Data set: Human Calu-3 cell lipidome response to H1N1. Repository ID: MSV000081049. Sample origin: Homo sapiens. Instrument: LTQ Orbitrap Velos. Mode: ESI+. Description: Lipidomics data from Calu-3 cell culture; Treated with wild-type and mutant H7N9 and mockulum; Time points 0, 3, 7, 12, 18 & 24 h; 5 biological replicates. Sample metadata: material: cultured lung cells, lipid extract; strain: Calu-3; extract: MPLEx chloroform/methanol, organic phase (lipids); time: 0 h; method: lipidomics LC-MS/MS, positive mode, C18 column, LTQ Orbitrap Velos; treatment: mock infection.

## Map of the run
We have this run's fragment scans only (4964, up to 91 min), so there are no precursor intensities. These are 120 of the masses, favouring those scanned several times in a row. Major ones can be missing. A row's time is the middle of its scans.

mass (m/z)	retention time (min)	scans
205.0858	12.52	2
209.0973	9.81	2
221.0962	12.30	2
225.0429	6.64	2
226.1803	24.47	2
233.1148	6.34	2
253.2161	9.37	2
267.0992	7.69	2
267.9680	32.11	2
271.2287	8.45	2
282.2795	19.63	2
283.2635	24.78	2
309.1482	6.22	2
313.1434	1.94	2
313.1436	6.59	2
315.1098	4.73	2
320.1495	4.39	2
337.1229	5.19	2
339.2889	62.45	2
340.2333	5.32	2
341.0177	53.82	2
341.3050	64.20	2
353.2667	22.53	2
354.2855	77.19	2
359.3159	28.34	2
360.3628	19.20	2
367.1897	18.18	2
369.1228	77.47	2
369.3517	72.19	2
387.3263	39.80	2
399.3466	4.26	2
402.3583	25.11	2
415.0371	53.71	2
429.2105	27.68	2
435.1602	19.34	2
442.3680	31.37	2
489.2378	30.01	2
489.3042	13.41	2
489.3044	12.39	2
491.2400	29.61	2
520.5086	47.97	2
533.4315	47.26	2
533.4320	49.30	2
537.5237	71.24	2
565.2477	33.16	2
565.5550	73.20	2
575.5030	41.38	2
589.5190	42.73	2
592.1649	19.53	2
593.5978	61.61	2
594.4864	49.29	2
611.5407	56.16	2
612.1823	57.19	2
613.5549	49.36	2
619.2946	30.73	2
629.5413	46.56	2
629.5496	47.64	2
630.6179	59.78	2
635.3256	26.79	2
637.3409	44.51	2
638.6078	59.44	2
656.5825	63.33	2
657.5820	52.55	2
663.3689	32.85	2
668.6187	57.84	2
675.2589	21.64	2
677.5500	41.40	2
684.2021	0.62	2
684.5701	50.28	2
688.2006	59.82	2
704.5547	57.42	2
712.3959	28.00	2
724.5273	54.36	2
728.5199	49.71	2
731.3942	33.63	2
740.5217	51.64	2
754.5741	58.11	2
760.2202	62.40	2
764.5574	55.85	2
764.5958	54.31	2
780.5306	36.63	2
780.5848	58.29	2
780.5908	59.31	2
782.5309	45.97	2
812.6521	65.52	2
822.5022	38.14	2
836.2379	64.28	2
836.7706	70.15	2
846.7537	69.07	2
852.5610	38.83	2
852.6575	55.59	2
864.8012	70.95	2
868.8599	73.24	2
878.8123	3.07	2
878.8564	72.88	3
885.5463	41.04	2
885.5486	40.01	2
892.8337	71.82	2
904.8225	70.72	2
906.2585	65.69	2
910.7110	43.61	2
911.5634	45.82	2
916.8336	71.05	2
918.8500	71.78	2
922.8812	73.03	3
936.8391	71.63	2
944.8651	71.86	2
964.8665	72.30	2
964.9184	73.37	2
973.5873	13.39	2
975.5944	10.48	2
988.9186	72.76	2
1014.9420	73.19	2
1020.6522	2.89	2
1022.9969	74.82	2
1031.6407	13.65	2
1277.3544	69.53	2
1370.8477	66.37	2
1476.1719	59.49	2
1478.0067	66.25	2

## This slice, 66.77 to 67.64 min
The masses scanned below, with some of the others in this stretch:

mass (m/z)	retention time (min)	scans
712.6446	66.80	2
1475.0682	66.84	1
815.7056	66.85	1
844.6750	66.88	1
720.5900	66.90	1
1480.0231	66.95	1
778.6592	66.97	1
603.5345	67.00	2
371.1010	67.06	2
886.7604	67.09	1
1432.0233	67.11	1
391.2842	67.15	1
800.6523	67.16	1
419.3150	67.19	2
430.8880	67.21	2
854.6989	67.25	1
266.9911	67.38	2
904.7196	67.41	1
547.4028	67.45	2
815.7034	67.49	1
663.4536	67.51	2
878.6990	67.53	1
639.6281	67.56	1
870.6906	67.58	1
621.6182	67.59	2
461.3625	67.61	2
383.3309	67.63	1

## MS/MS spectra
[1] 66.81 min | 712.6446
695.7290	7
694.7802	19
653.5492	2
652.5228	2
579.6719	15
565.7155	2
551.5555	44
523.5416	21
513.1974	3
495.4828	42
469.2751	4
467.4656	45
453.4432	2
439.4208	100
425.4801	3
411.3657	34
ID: Ion formula C43H86NO6+; adduct and structure open. This scan alone may not settle the call.

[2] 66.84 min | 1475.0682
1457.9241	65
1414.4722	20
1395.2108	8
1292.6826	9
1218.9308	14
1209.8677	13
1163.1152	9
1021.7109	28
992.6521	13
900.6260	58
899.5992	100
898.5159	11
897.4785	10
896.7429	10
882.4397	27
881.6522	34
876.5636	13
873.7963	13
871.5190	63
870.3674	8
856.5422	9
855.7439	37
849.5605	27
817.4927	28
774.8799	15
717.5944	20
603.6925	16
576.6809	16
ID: Best ion formula, uncertain: C81H154NO17P2+. Some main peaks are unassigned, so the spectrum may be mixed.

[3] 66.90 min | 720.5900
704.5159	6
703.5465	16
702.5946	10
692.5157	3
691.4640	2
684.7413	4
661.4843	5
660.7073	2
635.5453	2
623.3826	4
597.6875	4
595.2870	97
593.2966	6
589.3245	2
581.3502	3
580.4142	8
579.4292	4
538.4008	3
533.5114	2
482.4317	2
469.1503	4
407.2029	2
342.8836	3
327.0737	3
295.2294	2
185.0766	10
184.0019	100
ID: Best ion formula, uncertain: C40H83NO7P+.

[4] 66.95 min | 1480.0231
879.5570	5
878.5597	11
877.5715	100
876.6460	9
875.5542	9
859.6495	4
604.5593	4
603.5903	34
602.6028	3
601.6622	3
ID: Best ion formula, uncertain: C81H150NaO17P2+. This scan alone may not settle the call. Some main peaks are unassigned, so the spectrum may be mixed.

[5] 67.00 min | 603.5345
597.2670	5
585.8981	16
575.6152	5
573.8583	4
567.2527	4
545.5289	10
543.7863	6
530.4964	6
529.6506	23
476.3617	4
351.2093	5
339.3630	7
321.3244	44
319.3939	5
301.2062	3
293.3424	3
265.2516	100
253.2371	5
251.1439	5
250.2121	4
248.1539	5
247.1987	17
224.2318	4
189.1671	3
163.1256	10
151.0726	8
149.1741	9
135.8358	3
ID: Best ion formula, uncertain: C39H71O4+.

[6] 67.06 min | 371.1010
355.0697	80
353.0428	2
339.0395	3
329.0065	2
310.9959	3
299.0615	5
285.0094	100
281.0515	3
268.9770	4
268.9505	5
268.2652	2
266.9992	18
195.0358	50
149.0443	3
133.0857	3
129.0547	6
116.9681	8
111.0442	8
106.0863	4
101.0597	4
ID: Reads as siloxane background ion. Confidence 0.95.

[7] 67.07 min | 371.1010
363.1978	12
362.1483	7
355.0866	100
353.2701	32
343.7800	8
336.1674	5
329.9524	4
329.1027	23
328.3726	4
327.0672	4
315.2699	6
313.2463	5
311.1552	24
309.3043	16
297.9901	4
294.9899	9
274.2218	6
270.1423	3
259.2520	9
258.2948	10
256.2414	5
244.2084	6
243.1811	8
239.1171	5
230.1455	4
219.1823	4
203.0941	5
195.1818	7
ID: Reads as siloxane background ion. This scan alone may not settle the call. Confidence 0.93.

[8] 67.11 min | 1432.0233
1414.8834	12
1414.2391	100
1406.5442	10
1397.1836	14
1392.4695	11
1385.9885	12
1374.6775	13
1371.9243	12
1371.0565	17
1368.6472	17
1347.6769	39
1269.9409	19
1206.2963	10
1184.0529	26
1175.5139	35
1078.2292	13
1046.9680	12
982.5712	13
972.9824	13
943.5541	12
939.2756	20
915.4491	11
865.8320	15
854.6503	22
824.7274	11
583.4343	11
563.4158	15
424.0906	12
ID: Best ion formula, uncertain: C77H150NaO17P2+.

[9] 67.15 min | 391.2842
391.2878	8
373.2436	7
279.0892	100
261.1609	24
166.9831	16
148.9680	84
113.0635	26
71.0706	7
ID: Best ion formula, uncertain: C24H39O4+. This scan alone may not settle the call. Some main peaks are unassigned, so the spectrum may be mixed.

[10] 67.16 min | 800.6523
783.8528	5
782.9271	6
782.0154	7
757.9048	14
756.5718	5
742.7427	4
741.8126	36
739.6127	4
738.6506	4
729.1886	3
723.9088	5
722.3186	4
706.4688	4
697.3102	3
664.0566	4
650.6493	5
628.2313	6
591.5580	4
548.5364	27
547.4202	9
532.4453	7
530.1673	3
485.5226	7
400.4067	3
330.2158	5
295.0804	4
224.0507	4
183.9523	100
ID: Best ion formula, uncertain: C46H91NO7P+. This scan alone may not settle the call.

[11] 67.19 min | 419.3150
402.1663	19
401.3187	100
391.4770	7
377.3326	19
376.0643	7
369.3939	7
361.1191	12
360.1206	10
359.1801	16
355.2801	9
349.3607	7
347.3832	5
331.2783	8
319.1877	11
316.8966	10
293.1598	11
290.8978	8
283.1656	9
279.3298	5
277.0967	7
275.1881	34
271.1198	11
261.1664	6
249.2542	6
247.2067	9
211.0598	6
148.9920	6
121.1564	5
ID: Ion formula C26H43O4+; adduct and structure open. This scan alone may not settle the call.

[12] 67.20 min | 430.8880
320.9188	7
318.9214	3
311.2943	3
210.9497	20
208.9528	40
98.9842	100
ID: Reads as inorganic or metal-containing ion. Confidence 0.80.

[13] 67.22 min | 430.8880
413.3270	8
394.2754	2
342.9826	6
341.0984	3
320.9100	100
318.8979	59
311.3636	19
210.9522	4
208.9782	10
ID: Reads as inorganic or metal-containing ion. This scan alone may not settle the call. Confidence 0.78.

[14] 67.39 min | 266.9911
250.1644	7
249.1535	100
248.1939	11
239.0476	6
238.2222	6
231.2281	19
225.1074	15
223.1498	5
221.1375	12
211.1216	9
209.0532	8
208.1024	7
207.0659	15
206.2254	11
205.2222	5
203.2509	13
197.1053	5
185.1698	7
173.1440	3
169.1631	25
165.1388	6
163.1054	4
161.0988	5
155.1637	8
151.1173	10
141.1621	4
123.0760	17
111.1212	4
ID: Reads as inorganic or metal-containing ion. This scan alone may not settle the call. Confidence 0.78.

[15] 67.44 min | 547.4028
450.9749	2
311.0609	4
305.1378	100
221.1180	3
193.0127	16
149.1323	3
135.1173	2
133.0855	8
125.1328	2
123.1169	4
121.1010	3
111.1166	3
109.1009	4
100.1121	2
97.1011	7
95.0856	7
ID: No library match. No formula scored well. By mass alone: 97.1011 C7H13+, 95.0856 C7H11+.

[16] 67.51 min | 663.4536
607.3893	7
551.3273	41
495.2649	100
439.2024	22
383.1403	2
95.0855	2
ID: Level 2: Tris(2,4-di-tert-butylphenyl)phosphate | C42H63O4P | [M+H]+ | CC(C)(C)c1ccc(OP(=O)(Oc2ccc(C(C)(C)C)cc2C(C)(C)C)Oc2ccc(C(C)(C)C)cc2C(C)(C)C)c(C(C)(C)C)c1. Class: Organic acids and derivatives > Organic phosphoric acids and derivatives.
Peak assignments:
  607.3893 C38H56O4P+ (loss of C4H8)
  551.3273 C34H48O4P+ (loss of C8H16)
  495.2649 C30H40O4P+ (loss of C12H24)
  439.2024 C26H32O4P+
  383.1403 C22H24O4P+

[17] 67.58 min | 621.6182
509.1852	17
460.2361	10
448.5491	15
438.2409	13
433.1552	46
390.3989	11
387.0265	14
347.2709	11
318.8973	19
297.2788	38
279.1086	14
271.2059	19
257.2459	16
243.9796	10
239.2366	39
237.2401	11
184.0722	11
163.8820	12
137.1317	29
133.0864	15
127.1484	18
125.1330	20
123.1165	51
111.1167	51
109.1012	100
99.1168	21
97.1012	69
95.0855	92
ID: Best ion formula, uncertain: C41H81O3+. Confidence 0.59.
Peak assignments:
  297.2788 C19H37O2+
  239.2366 C16H31O+
  137.1317 C10H17+
  127.1484 C9H19+
  125.1330 C9H17+
  123.1165 C9H15+
  111.1167 C8H15+
  109.1012 C8H13+
  99.1168 C7H15+
  97.1012 C7H13+
  95.0855 C7H11+

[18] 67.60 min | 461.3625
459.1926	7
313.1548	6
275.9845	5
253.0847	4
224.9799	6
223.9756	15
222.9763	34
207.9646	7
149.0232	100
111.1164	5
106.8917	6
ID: Best ion formula, uncertain: C29H49O4+. This scan alone may not settle the call. Confidence 0.70.
Peak assignments:
  149.0232 C8H5O3+
  111.1164 C8H15+
Structure candidates for C29H48O4 [M+H]+, most likely first:
  11% 1-O-decyl 2-O-undecyl benzene-1,2-dicarboxylate, CCCCCCCCCCCOC(=O)c1ccccc1C(=O)OCCCCCCCCCC
  89% other

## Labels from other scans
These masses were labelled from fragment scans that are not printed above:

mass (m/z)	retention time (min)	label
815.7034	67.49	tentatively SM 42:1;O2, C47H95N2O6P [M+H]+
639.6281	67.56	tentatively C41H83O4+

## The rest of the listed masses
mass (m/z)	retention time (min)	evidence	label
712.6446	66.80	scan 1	probably C43H86NO6+
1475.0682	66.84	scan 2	tentatively C81H154NO17P2+ (the spectrum may be mixed)
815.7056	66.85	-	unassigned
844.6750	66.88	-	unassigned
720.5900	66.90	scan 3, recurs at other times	tentatively C40H83NO7P+ (perhaps background, or a peak's tail)
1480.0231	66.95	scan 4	tentatively C81H150NaO17P2+ (the spectrum may be mixed)
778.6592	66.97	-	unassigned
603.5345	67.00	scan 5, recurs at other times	tentatively C39H71O4+ (perhaps background, or a peak's tail)
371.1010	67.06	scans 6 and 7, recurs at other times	probably a siloxane background ion (perhaps background, or a peak's tail)
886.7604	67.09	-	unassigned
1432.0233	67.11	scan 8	tentatively C77H150NaO17P2+
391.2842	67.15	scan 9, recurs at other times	tentatively C24H39O4+ (the spectrum may be mixed) (perhaps background, or a peak's tail)
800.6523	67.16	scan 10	tentatively C46H91NO7P+
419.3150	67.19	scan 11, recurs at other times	probably C26H43O4+ (perhaps background, or a peak's tail)
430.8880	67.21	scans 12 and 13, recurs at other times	probably an inorganic or metal-containing ion (perhaps background, or a peak's tail)
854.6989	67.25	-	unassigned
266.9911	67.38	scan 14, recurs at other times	probably an inorganic or metal-containing ion (perhaps background, or a peak's tail)
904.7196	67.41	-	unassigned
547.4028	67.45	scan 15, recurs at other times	unassigned (perhaps background, or a peak's tail)
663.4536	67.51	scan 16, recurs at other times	putatively Tris(2,4-di-tert-butylphenyl)phosphate, C42H63O4P [M+H]+, usually a lab contaminant (perhaps background, or a peak's tail)
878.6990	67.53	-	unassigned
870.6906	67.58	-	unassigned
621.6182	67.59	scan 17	tentatively C41H81O3+
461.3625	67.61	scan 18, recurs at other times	tentatively C29H49O4+ (perhaps background, or a peak's tail)
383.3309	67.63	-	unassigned